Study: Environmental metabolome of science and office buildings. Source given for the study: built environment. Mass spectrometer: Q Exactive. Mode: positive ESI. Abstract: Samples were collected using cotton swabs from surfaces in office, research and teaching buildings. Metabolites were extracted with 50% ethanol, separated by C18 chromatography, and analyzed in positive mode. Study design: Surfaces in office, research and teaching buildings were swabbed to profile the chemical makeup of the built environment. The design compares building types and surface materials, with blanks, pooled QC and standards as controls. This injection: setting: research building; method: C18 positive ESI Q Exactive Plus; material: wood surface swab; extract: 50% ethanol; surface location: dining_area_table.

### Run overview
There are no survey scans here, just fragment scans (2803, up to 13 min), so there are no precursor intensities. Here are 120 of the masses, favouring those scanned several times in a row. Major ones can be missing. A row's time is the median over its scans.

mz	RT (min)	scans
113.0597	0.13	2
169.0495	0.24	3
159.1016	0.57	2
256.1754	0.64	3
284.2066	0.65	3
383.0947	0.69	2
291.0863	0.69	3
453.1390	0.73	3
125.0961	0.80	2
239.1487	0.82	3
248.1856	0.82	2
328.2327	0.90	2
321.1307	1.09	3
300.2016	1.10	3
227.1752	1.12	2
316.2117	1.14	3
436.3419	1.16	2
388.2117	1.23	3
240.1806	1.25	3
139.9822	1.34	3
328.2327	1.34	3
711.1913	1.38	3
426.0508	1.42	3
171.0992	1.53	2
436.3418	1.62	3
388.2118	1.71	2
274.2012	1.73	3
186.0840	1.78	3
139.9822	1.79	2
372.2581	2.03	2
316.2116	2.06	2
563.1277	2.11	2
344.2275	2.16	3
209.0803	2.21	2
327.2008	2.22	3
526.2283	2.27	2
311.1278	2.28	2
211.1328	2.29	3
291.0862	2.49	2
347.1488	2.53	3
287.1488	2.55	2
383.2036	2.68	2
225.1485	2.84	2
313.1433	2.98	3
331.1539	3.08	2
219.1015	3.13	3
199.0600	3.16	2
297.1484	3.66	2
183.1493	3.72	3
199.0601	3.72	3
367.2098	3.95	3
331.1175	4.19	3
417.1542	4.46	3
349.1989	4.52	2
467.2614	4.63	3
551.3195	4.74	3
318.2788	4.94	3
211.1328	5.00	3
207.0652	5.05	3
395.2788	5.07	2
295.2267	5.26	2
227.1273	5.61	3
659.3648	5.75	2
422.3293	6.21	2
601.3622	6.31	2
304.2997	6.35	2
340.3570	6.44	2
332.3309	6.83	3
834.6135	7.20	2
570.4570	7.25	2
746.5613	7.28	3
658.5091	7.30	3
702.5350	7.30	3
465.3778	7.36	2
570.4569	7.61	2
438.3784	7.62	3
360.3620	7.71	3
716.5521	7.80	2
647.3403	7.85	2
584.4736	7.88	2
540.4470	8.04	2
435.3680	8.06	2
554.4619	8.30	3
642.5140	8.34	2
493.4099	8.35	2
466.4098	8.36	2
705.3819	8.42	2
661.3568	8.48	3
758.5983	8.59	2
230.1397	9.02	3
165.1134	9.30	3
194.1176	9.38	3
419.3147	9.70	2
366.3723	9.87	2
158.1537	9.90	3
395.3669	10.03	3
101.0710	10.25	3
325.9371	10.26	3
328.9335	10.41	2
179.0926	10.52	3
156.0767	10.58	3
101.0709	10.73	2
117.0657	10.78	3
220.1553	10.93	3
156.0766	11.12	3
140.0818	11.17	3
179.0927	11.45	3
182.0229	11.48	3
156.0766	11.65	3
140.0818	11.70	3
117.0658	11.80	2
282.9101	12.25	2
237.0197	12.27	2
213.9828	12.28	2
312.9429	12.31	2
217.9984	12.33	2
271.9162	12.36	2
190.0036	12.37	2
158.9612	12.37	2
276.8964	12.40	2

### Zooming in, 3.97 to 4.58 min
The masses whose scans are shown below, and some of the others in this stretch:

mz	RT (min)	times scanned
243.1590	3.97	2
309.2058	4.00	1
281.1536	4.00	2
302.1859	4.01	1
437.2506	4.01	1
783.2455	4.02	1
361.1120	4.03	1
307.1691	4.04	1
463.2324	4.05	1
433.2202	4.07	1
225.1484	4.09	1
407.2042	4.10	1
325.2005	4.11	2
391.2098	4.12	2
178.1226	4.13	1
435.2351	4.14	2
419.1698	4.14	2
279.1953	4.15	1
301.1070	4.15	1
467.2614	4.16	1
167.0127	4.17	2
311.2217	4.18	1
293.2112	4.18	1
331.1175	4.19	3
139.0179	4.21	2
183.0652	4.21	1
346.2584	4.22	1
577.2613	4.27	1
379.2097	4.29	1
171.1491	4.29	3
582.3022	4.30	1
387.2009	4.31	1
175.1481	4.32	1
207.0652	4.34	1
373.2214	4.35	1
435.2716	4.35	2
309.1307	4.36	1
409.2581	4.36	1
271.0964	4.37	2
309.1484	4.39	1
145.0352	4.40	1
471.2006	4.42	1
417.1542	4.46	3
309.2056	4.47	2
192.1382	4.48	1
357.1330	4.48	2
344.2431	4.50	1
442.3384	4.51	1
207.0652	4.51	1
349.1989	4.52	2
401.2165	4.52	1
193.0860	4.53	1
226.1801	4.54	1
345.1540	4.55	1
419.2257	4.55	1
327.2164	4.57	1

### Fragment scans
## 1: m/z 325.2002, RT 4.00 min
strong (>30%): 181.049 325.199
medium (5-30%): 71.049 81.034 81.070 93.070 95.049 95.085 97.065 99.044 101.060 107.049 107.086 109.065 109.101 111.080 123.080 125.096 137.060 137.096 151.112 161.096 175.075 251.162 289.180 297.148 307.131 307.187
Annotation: Likely formula C18H28O5 ([M+H]+, ion C18H29O5+). This scan alone may not settle the call.
Peak assignments: m/z 71.049 C4H7O+; m/z 81.034 C5H5O+; m/z 81.070 C6H9+; m/z 93.070 C7H9+; m/z 95.049 C6H7O+; m/z 95.085 C7H11+; m/z 97.065 C6H9O+; m/z 99.044 C5H7O2+; m/z 101.060 C5H9O2+; m/z 107.049 C7H7O+; m/z 107.086 C8H11+; m/z 109.065 C7H9O+; m/z 109.101 C8H13+; m/z 111.080 C7H11O+; m/z 123.080 C8H11O+; m/z 125.096 C8H13O+; m/z 137.060 C8H9O2+ (loss of C10H20O3); m/z 137.096 C9H13O+ (loss of C9H16O4); m/z 151.112 C10H15O+ (loss of C8H14O4); m/z 161.096 C11H13O+ (loss of C7H16O4); m/z 175.075 C11H11O2+; m/z 181.049 C9H9O4+ (loss of C9H20O); m/z 289.180 C18H25O3+ (loss of 2 H2O); m/z 325.199 C18H29O5+ precursor

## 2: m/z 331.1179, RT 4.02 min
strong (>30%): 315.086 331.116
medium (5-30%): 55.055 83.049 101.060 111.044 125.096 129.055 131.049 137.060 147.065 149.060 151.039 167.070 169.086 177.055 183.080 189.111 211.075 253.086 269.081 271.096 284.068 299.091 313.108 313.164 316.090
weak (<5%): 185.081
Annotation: Ion formula probably C18H19O6+.
Peak assignments: m/z 55.055 C4H7+; m/z 83.049 C5H7O+; m/z 101.060 C5H9O2+; m/z 111.044 C6H7O2+; m/z 125.096 C8H13O+; m/z 129.055 C6H9O3+; m/z 131.049 C9H7O+; m/z 137.060 C8H9O2+ (loss of C10H10O4); m/z 147.065 C6H11O4+ (loss of C12H8O2); m/z 149.060 C9H9O2+ (loss of C9H10O4); m/z 151.039 C8H7O3+ (loss of C10H12O3); m/z 167.070 C9H11O3+ (loss of C9H8O3); m/z 169.086 C9H13O3+ (loss of C9H6O3); m/z 177.055 C10H9O3+ (loss of C8H10O3); m/z 183.080 C13H11O+ (loss of C5H8O5); m/z 185.081 C9H13O4+ (loss of C9H6O2); m/z 211.075 C14H11O2+ (loss of C4H8O4); m/z 253.086 C16H13O3+ (loss of C2H6O3); m/z 269.081 C16H13O4+ (loss of C2H6O2); m/z 271.096 C16H15O4+ (loss of C2H4O2); m/z 284.068 C16H12O5+•; m/z 299.091 C17H15O5+ (loss of CH4O); m/z 315.086 C17H15O6+ (loss of CH4); m/z 331.116 C18H19O6+ precursor

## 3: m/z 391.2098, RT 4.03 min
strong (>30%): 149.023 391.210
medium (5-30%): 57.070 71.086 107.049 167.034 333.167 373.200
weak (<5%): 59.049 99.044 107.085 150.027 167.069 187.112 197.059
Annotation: Ion formula probably C20H32NaO6+.
Peak assignments: m/z 57.070 C4H9+; m/z 71.086 C5H11+; m/z 107.049 C7H7O+; m/z 149.023 C8H5O3+; m/z 167.034 C8H7O4+; m/z 187.112 C13H15O+; m/z 333.167 C17H26NaO5+ (loss of C3H6O); m/z 391.210 C20H32NaO6+ precursor

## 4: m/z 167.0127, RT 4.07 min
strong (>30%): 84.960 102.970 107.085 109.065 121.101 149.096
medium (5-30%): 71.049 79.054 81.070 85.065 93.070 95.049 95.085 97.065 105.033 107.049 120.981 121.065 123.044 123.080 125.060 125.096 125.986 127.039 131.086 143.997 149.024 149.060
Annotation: Likely calcium adduct ion: CaC5H7N2O2+.

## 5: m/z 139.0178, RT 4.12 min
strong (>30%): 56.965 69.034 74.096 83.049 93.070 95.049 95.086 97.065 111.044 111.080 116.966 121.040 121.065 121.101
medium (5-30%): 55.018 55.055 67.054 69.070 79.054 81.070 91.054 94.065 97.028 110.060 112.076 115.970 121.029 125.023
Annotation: Low-mass fragments fit 55.055 C4H7+.

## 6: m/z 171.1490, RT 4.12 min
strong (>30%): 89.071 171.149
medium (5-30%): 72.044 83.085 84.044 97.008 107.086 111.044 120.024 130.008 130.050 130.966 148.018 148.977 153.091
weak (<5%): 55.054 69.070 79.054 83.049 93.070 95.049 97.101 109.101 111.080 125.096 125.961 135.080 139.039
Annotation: Tentatively 3-Cyclohexyl-1,1-dimethylurea, CN(C)C(=O)NC1CCCCC1 or a related isomer (C9H18N2O, [M+H]+).
Candidates for C9H18N2O [M+H]+, with the chance of each: 3-Cyclohexyl-1,1-dimethylurea, CN(C)C(=O)NC1CCCCC1, p=0.47; not listed, p=0.53
Peak assignments: m/z 55.054 C4H7+ (loss of C5H12N2O); m/z 69.070 C5H9+ (loss of C4H10N2O); m/z 72.044 C3H6NO+ (loss of C6H13N); m/z 79.054 C6H7+; m/z 83.049 C5H7O+ (loss of C4H12N2); m/z 83.085 C6H11+ (loss of C3H8N2O); m/z 84.044 C4H6NO+ (loss of C5H13N); m/z 89.071 C3H9N2O+ (loss of C6H10); m/z 93.070 C7H9+; m/z 107.086 C8H11+; m/z 109.101 C8H13+ (loss of CH6N2O); m/z 111.080 C7H11O+ (loss of C2H8N2); m/z 125.096 C8H13O+ (loss of CH6N2); m/z 171.149 C9H19N2O+ precursor

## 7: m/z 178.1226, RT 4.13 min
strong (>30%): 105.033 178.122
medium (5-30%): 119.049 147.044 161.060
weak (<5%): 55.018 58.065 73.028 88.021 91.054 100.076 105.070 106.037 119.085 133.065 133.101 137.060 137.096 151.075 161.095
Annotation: Ion formula C11H16NO+; adduct and structure open.
Peak assignments: m/z 55.018 C3H3O+ (loss of C8H13N); m/z 58.065 C3H8N+ (loss of C8H8O); m/z 91.054 C7H7+ (loss of C4H9NO); m/z 105.033 C7H5O+ (loss of C4H11N); m/z 105.070 C8H9+ (loss of C3H7NO); m/z 119.049 C8H7O+ (loss of C3H9N); m/z 119.085 C9H11+ (loss of C2H5NO); m/z 133.065 C9H9O+ (loss of C2H7N); m/z 133.101 C10H13+ (loss of CH3NO); m/z 137.096 C9H13O+ (loss of C2H3N); m/z 178.122 C11H16NO+ precursor

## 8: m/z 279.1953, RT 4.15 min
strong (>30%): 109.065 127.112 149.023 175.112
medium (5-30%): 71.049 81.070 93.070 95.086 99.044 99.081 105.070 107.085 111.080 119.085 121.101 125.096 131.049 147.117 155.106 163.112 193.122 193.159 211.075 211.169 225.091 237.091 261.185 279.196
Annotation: Ion formula C17H27O3+; adduct and structure open.
Peak assignments: m/z 71.049 C4H7O+; m/z 81.070 C6H9+ (loss of C11H18O3); m/z 93.070 C7H9+ (loss of C10H18O3); m/z 95.086 C7H11+ (loss of C10H16O3); m/z 99.044 C5H7O2+ (loss of C12H20O); m/z 99.081 C6H11O+ (loss of C11H16O2); m/z 105.070 C8H9+ (loss of C9H18O3); m/z 107.085 C8H11+ (loss of C9H16O3); m/z 109.065 C7H9O+ (loss of C10H18O2); m/z 111.080 C7H11O+ (loss of C10H16O2); m/z 119.085 C9H11+ (loss of C8H16O3); m/z 121.101 C9H13+ (loss of C8H14O3); m/z 125.096 C8H13O+ (loss of C9H14O2); m/z 127.112 C8H15O+ (loss of C9H12O2); m/z 131.049 C9H7O+; m/z 147.117 C11H15+ (loss of C6H12O3); m/z 155.106 C9H15O2+ (loss of C8H12O); m/z 163.112 C11H15O+ (loss of C6H12O2); m/z 175.112 C12H15O+ (loss of C5H12O2); m/z 193.122 C12H17O2+ (loss of C5H10O); m/z 193.159 C13H21O+ (loss of C4H6O2); m/z 211.169 C13H23O2+ (loss of C4H4O); m/z 261.185 C17H25O2+ (loss of H2O); m/z 279.196 C17H27O3+ precursor

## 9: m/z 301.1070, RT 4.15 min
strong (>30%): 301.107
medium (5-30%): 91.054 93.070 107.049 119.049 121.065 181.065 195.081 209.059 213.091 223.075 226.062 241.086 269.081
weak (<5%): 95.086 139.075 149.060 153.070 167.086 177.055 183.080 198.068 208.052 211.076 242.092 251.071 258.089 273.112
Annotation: Likely formula C17H16O5 ([M+H]+, ion C17H17O5+).
Peak assignments: m/z 91.054 C7H7+; m/z 93.070 C7H9+; m/z 95.086 C7H11+; m/z 107.049 C7H7O+ (loss of C10H10O4); m/z 119.049 C8H7O+ (loss of C9H10O4); m/z 121.065 C8H9O+ (loss of C9H8O4); m/z 139.075 C8H11O2+ (loss of C9H6O3); m/z 149.060 C9H9O2+ (loss of C8H8O3); m/z 153.070 C12H9+ (loss of C5H8O5); m/z 167.086 C13H11+ (loss of C4H6O5); m/z 177.055 C10H9O3+ (loss of C7H8O2); m/z 181.065 C13H9O+ (loss of C4H8O4); m/z 183.080 C13H11O+ (loss of C4H6O4); m/z 195.081 C14H11O+ (loss of C3H6O4); m/z 198.068 C13H10O2+•; m/z 208.052 C14H8O2+•; m/z 209.059 C14H9O2+ (loss of C3H8O3); m/z 211.076 C14H11O2+ (loss of C3H6O3); m/z 213.091 C14H13O2+ (loss of C3H4O3); m/z 223.075 C15H11O2+ (loss of C2H6O3); m/z 226.062 C14H10O3+•; m/z 241.086 C15H13O3+ (loss of C2H4O2); m/z 251.071 C16H11O3+; m/z 258.089 C15H14O4+•; m/z 269.081 C16H13O4+ (loss of CH4O); m/z 273.112 C16H17O4+ (loss of CO); m/z 301.107 C17H17O5+ precursor

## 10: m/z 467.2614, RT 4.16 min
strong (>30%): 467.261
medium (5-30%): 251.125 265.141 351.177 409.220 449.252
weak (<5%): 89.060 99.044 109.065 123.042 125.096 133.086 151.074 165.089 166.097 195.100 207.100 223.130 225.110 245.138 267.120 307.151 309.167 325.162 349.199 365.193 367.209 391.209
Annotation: Likely formula C23H40O8 ([M+Na]+, ion C23H40NaO8+). This scan alone may not settle the call.
Peak assignments: m/z 89.060 C4H9O2+; m/z 99.044 C5H7O2+; m/z 109.065 C7H9O+; m/z 123.042 C5H8NaO2+; m/z 125.096 C8H13O+; m/z 133.086 C6H13O3+; m/z 151.074 C7H12NaO2+; m/z 165.089 C8H14NaO2+; m/z 195.100 C9H16NaO3+; m/z 223.130 C11H20NaO3+; m/z 225.110 C10H18NaO4+; m/z 245.138 C12H21O5+; m/z 251.125 C12H20NaO4+; m/z 265.141 C13H22NaO4+; m/z 267.120 C12H20NaO5+; m/z 307.151 C15H24NaO5+ (loss of C8H16O3); m/z 309.167 C15H26NaO5+ (loss of C8H14O3); m/z 325.162 C15H26NaO6+ (loss of C8H14O2); m/z 349.199 C18H30NaO5+ (loss of C5H10O3); m/z 351.177 C17H28NaO6+ (loss of C6H12O2); m/z 365.193 C18H30NaO6+ (loss of C5H10O2); m/z 367.209 C18H32NaO6+ (loss of C5H8O2); m/z 391.209 C20H32NaO6+ (loss of C3H8O2); m/z 409.220 C20H34NaO7+ (loss of C3H6O); m/z 449.252 C23H38NaO7+ (loss of H2O); m/z 467.261 C23H40NaO8+ precursor

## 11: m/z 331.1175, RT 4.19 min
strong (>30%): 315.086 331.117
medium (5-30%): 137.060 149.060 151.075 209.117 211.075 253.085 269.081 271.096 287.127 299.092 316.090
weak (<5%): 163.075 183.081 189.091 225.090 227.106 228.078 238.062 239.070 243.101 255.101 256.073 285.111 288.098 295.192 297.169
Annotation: Likely formula C18H18O6 ([M+H]+, ion C18H19O6+).
Peak assignments: m/z 137.060 C8H9O2+ (loss of C10H10O4); m/z 149.060 C9H9O2+ (loss of C9H10O4); m/z 151.075 C9H11O2+ (loss of C9H8O4); m/z 163.075 C10H11O2+ (loss of C8H8O4); m/z 183.081 C13H11O+ (loss of C5H8O5); m/z 189.091 C12H13O2+ (loss of C6H6O4); m/z 211.075 C14H11O2+ (loss of C4H8O4); m/z 225.090 C15H13O2+ (loss of C3H6O4); m/z 227.106 C15H15O2+ (loss of C3H4O4); m/z 239.070 C15H11O3+ (loss of C3H8O3); m/z 243.101 C15H15O3+ (loss of C3H4O3); m/z 253.085 C16H13O3+ (loss of C2H6O3); m/z 255.101 C16H15O3+ (loss of C2H4O3); m/z 269.081 C16H13O4+ (loss of C2H6O2); m/z 271.096 C16H15O4+ (loss of C2H4O2); m/z 285.111 C17H17O4+ (loss of CH2O2); m/z 287.127 C17H19O4+ (loss of CO2); m/z 299.092 C17H15O5+ (loss of CH4O); m/z 315.086 C17H15O6+ (loss of CH4); m/z 331.117 C18H19O6+ precursor

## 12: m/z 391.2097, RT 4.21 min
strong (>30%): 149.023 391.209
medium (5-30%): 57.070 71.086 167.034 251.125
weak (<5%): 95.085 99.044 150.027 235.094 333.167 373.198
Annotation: Likely formula C20H32O6 ([M+Na]+, ion C20H32NaO6+).
Peak assignments: m/z 57.070 C4H9+; m/z 71.086 C5H11+; m/z 149.023 C8H5O3+; m/z 167.034 C8H7O4+; m/z 251.125 C12H20NaO4+ (loss of C8H12O2); m/z 333.167 C17H26NaO5+ (loss of C3H6O); m/z 373.198 C20H30NaO5+ (loss of H2O); m/z 391.209 C20H32NaO6+ precursor

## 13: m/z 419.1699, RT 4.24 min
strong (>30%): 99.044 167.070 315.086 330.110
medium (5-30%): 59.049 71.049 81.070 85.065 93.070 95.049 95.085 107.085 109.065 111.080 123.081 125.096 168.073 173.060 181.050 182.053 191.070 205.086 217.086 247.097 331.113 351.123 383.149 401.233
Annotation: [M+H]+ of C22H26O8; best candidate, uncertain: syringaresinol, COc1cc(C2OCC3C(c4cc(OC)c(O)c(OC)c4)OCC23)cc(OC)c1O.
Candidates for C22H26O8 [M+H]+, with the chance of each: syringaresinol, COc1cc(C2OCC3C(c4cc(OC)c(O)c(OC)c4)OCC23)cc(OC)c1O, p=0.60; COc1cc(O)cc(OC)c1C1OCC2C(c3c(OC)cc(O)cc3OC)OCC12, p=0.03; not listed, p=0.37
Peak assignments: m/z 59.049 C3H7O+; m/z 71.049 C4H7O+; m/z 81.070 C6H9+; m/z 85.065 C5H9O+; m/z 93.070 C7H9+; m/z 95.049 C6H7O+; m/z 95.085 C7H11+; m/z 99.044 C5H7O2+; m/z 107.085 C8H11+; m/z 109.065 C7H9O+; m/z 111.080 C7H11O+; m/z 123.081 C8H11O+; m/z 125.096 C8H13O+; m/z 167.070 C9H11O3+; m/z 173.060 C11H9O2+; m/z 181.050 C9H9O4+; m/z 191.070 C11H11O3+; m/z 205.086 C12H13O3+; m/z 217.086 C13H13O3+; m/z 247.097 C14H15O4+ (loss of C8H12O4); m/z 315.086 C17H15O6+ (loss of C5H12O2); m/z 330.110 C18H18O6+•; m/z 351.123 C21H19O5+; m/z 383.149 C22H23O6+ (loss of 2 H2O)

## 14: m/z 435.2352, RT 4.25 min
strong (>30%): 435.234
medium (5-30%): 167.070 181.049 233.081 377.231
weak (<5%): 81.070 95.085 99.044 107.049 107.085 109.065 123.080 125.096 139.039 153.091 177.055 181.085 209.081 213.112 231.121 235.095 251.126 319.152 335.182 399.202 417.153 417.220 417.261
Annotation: Ion formula probably C22H36NaO7+.
Peak assignments: m/z 81.070 C6H9+; m/z 95.085 C7H11+; m/z 99.044 C5H7O2+; m/z 107.049 C7H7O+; m/z 107.085 C8H11+; m/z 109.065 C7H9O+; m/z 123.080 C8H11O+; m/z 125.096 C8H13O+; m/z 139.039 C7H7O3+; m/z 153.091 C9H13O2+; m/z 167.070 C9H11O3+; m/z 177.055 C10H9O3+; m/z 181.049 C9H9O4+; m/z 209.081 C11H13O4+; m/z 213.112 C11H17O4+; m/z 231.121 C9H20NaO5+; m/z 233.081 C13H13O4+; m/z 235.095 C11H16NaO4+; m/z 251.126 C12H20NaO4+ (loss of C10H16O3); m/z 319.152 C16H24NaO5+ (loss of C6H12O2); m/z 335.182 C17H28NaO5+ (loss of C5H8O2); m/z 377.231 C20H34NaO5+ (loss of C2H2O2); m/z 435.234 C22H36NaO7+ precursor

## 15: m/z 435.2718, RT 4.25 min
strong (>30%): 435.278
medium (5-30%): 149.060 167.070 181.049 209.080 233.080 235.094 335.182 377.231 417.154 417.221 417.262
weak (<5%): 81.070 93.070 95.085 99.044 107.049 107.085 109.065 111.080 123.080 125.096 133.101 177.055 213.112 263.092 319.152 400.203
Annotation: Ion formula probably C23H40NaO6+. Another ion of the same compound would help confirm this.
Peak assignments: m/z 81.070 C6H9+; m/z 93.070 C7H9+; m/z 95.085 C7H11+; m/z 99.044 C5H7O2+; m/z 107.049 C7H7O+; m/z 107.085 C8H11+; m/z 109.065 C7H9O+; m/z 111.080 C7H11O+; m/z 123.080 C8H11O+; m/z 125.096 C8H13O+; m/z 133.101 C10H13+; m/z 149.060 C9H9O2+; m/z 167.070 C9H11O3+; m/z 177.055 C10H9O3+; m/z 181.049 C9H9O4+; m/z 209.080 C11H13O4+; m/z 213.112 C11H17O4+; m/z 235.094 C11H16NaO4+; m/z 319.152 C16H24NaO5+ (loss of C7H16O); m/z 335.182 C17H28NaO5+ (loss of C6H12O); m/z 377.231 C20H34NaO5+ (loss of C3H6O)

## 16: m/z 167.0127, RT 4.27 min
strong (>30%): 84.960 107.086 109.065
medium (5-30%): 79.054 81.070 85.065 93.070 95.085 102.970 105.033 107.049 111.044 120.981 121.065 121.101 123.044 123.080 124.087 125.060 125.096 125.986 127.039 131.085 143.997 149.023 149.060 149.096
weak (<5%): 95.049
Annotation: Likely inorganic or metal-containing ion. This scan alone may not settle the call.

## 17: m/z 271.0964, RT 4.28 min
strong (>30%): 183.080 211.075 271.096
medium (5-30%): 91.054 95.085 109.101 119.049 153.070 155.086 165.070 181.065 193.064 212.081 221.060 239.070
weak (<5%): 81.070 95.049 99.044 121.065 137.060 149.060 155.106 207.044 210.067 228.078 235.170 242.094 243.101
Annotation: Tentatively COc1cc(C=Cc2ccc(O)c(C=O)c2)ccc1O or a related isomer (C16H14O4, [M+H]+). Likely class: Stilbenes.
Candidates for C16H14O4 [M+H]+, with the chance of each: COc1cc(C=Cc2ccc(O)c(C=O)c2)ccc1O, p=0.12; COc1cc(C=Cc2ccc(O)cc2)cc(C=O)c1O (in silico), p=0.05; not listed, p=0.83
Peak assignments: m/z 81.070 C6H9+ (loss of C10H6O4); m/z 91.054 C7H7+ (loss of C9H8O4); m/z 95.049 C6H7O+ (loss of C10H8O3); m/z 99.044 C5H7O2+ (loss of C11H8O2); m/z 119.049 C8H7O+ (loss of C8H8O3); m/z 121.065 C8H9O+ (loss of C8H6O3); m/z 137.060 C8H9O2+ (loss of C8H6O2); m/z 149.060 C9H9O2+ (loss of C7H6O2); m/z 153.070 C12H9+ (loss of C4H6O4); m/z 155.086 C12H11+ (loss of C4H4O4); m/z 165.070 C13H9+ (loss of C3H6O4); m/z 181.065 C13H9O+ (loss of C3H6O3); m/z 183.080 C13H11O+ (loss of C3H4O3); m/z 193.064 C14H9O+ (loss of C2H6O3); m/z 211.075 C14H11O2+ (loss of C2H4O2); m/z 221.060 C15H9O2+; m/z 228.078 C14H12O3+•; m/z 239.070 C15H11O3+ (loss of CH4O); m/z 242.094 C15H14O3+•; m/z 243.101 C15H15O3+ (loss of CO); m/z 271.096 C16H15O4+ precursor

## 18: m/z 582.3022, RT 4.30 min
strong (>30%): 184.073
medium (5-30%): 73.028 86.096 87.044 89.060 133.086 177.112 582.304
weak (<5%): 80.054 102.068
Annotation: Candidate ion formulas, none certain: C31H45NNaO8+, score 0.09. Low-mass fragments fit 133.086 C6H13O3+, 89.060 C4H9O2+, 87.044 C4H7O2+, 86.096 C5H12N+, 73.028 C3H5O2+. Commonly read as 89.060 (polyethylene glycol unit), though other structures fit.

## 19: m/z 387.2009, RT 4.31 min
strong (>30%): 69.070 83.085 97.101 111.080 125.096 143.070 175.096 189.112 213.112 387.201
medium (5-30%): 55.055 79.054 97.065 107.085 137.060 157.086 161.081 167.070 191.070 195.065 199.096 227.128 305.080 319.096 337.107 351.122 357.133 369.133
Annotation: Ion formula C19H31O8+; adduct and structure open.
Peak assignments: m/z 55.055 C4H7+; m/z 69.070 C5H9+; m/z 79.054 C6H7+; m/z 83.085 C6H11+; m/z 97.065 C6H9O+; m/z 97.101 C7H13+; m/z 107.085 C8H11+; m/z 111.080 C7H11O+; m/z 125.096 C8H13O+; m/z 137.060 C8H9O2+; m/z 143.070 C7H11O3+; m/z 157.086 C8H13O3+; m/z 161.081 C7H13O4+; m/z 167.070 C9H11O3+; m/z 175.096 C8H15O4+; m/z 189.112 C9H17O4+ (loss of C10H14O4); m/z 191.070 C11H11O3+; m/z 195.065 C10H11O4+ (loss of C9H20O4); m/z 199.096 C10H15O4+ (loss of C9H16O4); m/z 213.112 C11H17O4+ (loss of C8H14O4); m/z 227.128 C12H19O4+ (loss of C7H12O4); m/z 387.201 C19H31O8+ precursor

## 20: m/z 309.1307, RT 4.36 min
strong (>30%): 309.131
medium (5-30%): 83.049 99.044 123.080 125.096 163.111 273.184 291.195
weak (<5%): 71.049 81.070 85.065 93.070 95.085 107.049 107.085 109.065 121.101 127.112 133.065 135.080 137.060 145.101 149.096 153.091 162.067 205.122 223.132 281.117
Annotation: Ion formula C14H22NaO6+; adduct and structure open. Another ion of the same compound would help confirm this.
Peak assignments: m/z 71.049 C4H7O+; m/z 81.070 C6H9+; m/z 83.049 C5H7O+; m/z 85.065 C5H9O+; m/z 93.070 C7H9+; m/z 95.085 C7H11+; m/z 99.044 C5H7O2+; m/z 107.049 C7H7O+; m/z 107.085 C8H11+; m/z 109.065 C7H9O+; m/z 121.101 C9H13+ (loss of C5H9NaO6); m/z 123.080 C8H11O+ (loss of C6H11NaO5); m/z 125.096 C8H13O+ (loss of C6H9NaO5); m/z 127.112 C8H15O+ (loss of C6H7NaO5); m/z 133.065 C9H9O+; m/z 135.080 C9H11O+ (loss of C5H11NaO5); m/z 137.060 C8H9O2+ (loss of C6H13NaO4); m/z 145.101 C11H13+; m/z 149.096 C10H13O+ (loss of C4H9NaO5); m/z 153.091 C9H13O2+ (loss of C5H9NaO4); m/z 162.067 C10H10O2+•; m/z 163.111 C11H15O+ (loss of C3H7NaO5); m/z 205.122 C13H17O2+; m/z 223.132 C13H19O3+ (loss of CH3NaO3); m/z 309.131 C14H22NaO6+ precursor

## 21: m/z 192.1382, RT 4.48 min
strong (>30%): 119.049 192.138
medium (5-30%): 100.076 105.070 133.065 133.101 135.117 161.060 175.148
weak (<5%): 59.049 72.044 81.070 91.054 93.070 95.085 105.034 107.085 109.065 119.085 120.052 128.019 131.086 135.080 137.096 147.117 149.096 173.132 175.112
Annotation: Likely formula C12H17NO ([M+H]+, ion C12H18NO+).
Candidates for C12H17NO [M+H]+, with the chance of each: DEET, CCN(CC)C(=O)c1cccc(C)c1, p=0.38; N,N-diethyl-4-methylbenzamide, CCN(CC)C(=O)c1ccc(C)cc1, p=0.06; not listed, p=0.56
Peak assignments: m/z 72.044 C3H6NO+ (loss of C9H12); m/z 91.054 C7H7+ (loss of C5H11NO); m/z 93.070 C7H9+ (loss of C5H9NO); m/z 95.085 C7H11+ (loss of C5H7NO); m/z 100.076 C5H10NO+ (loss of C7H8); m/z 105.034 C7H5O+ (loss of C5H13N); m/z 105.070 C8H9+ (loss of C4H9NO); m/z 107.085 C8H11+ (loss of C4H7NO); m/z 109.065 C7H9O+ (loss of C5H9N); m/z 119.049 C8H7O+ (loss of C4H11N); m/z 119.085 C9H11+ (loss of C3H7NO); m/z 131.086 C10H11+ (loss of C2H7NO); m/z 133.065 C9H9O+ (loss of C3H9N); m/z 133.101 C10H13+ (loss of C2H5NO); m/z 135.080 C9H11O+ (loss of C3H7N); m/z 135.117 C10H15+ (loss of C2H3NO); m/z 147.117 C11H15+ (loss of CH3NO); m/z 175.112 C12H15O+ (loss of NH3); m/z 192.138 C12H18NO+ precursor

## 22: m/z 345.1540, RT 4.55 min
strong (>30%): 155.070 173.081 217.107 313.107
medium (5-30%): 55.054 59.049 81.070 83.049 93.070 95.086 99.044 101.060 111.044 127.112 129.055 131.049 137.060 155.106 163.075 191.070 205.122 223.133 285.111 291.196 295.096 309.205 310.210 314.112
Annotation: Possibly a dimer of the ion at 173.081. Candidate ion formulas, none certain: C16H25O8+, score 0.44. Low-mass fragments fit 173.081 C8H13O4+, 155.070 C8H11O3+, 137.060 C8H9O2+, 129.055 C6H9O3+, 127.112 C8H15O+, 111.044 C6H7O2+, 101.060 C5H9O2+, 99.044 C5H7O2+, 95.086 C7H11+, 93.070 C7H9+, 83.049 C5H7O+, 81.070 C6H9+, 59.049 C3H7O+, 55.054 C4H7+.

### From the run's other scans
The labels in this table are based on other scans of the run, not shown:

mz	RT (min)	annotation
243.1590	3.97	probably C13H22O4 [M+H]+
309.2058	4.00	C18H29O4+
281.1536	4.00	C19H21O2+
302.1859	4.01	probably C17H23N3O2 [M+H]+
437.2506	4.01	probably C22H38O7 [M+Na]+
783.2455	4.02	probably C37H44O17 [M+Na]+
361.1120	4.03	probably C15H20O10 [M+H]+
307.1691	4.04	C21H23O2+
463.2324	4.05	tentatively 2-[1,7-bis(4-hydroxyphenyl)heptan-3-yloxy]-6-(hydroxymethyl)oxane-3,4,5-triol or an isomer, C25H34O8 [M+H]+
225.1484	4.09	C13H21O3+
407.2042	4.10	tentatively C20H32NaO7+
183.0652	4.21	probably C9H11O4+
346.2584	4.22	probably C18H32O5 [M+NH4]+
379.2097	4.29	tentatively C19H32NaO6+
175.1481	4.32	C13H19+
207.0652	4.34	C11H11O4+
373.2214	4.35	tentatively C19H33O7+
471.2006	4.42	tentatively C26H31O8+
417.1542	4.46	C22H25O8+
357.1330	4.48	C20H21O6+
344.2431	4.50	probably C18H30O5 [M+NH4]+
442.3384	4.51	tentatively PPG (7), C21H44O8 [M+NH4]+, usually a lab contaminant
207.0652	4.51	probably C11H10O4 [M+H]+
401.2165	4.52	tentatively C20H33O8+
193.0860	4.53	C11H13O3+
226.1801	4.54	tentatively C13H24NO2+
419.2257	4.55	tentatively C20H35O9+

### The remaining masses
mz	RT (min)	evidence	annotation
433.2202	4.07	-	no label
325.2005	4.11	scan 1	probably C18H28O5 [M+H]+
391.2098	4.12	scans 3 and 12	probably C20H32O6 [M+Na]+
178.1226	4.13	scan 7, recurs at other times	C11H16NO+ (perhaps background, or a peak's tail)
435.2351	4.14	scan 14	tentatively C22H36NaO7+
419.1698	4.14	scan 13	tentatively syringaresinol, C22H26O8 [M+H]+
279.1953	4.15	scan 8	C17H27O3+
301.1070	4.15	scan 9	probably C17H16O5 [M+H]+
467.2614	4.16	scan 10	probably C23H40O8 [M+Na]+
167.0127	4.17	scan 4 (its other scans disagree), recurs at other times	probably a calcium adduct ion (perhaps background, or a peak's tail)
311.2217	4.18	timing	probably [M+H-H2O]+ of the molecule that gives 346.2584 (C18H32O5)
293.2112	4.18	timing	probably [M+H-2H2O]+ of the molecule that gives 346.2584 (C18H32O5)
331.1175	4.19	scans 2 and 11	probably C18H18O6 [M+H]+
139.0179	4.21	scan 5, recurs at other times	no label (perhaps background, or a peak's tail)
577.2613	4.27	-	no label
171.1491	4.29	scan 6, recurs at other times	tentatively 3-Cyclohexyl-1,1-dimethylurea or an isomer, C9H18N2O [M+H]+ (perhaps background, or a peak's tail)
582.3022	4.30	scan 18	no label
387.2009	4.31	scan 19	C19H31O8+
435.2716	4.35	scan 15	tentatively C23H40NaO6+
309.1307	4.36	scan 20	probably C14H22NaO6+
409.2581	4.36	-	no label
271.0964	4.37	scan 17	tentatively COc1cc(C=Cc2ccc(O)c(C=O)c2)ccc1O or an isomer, C16H14O4 [M+H]+
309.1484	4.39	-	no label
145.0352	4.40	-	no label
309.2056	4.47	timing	probably [M+H-H2O]+ of the molecule that gives 344.2431 (C18H30O5)
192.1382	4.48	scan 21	probably C12H17NO [M+H]+
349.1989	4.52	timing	probably [M+Na]+ of the molecule that gives 344.2431 (C18H30O5)
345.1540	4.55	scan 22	no label
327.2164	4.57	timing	probably [M+H]+ of the molecule that gives 344.2431 (C18H30O5)

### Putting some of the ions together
- At 4.22 min, 3 masses probably come from one molecule, C18H32O5: 346.2584 [M+NH4]+, 311.2217 [M+H-H2O]+ and 293.2112 [M+H-2H2O]+.
- At 4.50 min, 4 masses probably come from one molecule, C18H30O5: 344.2431 [M+NH4]+, 327.2164 [M+H]+, 349.1989 [M+Na]+ and 309.2056 [M+H-H2O]+.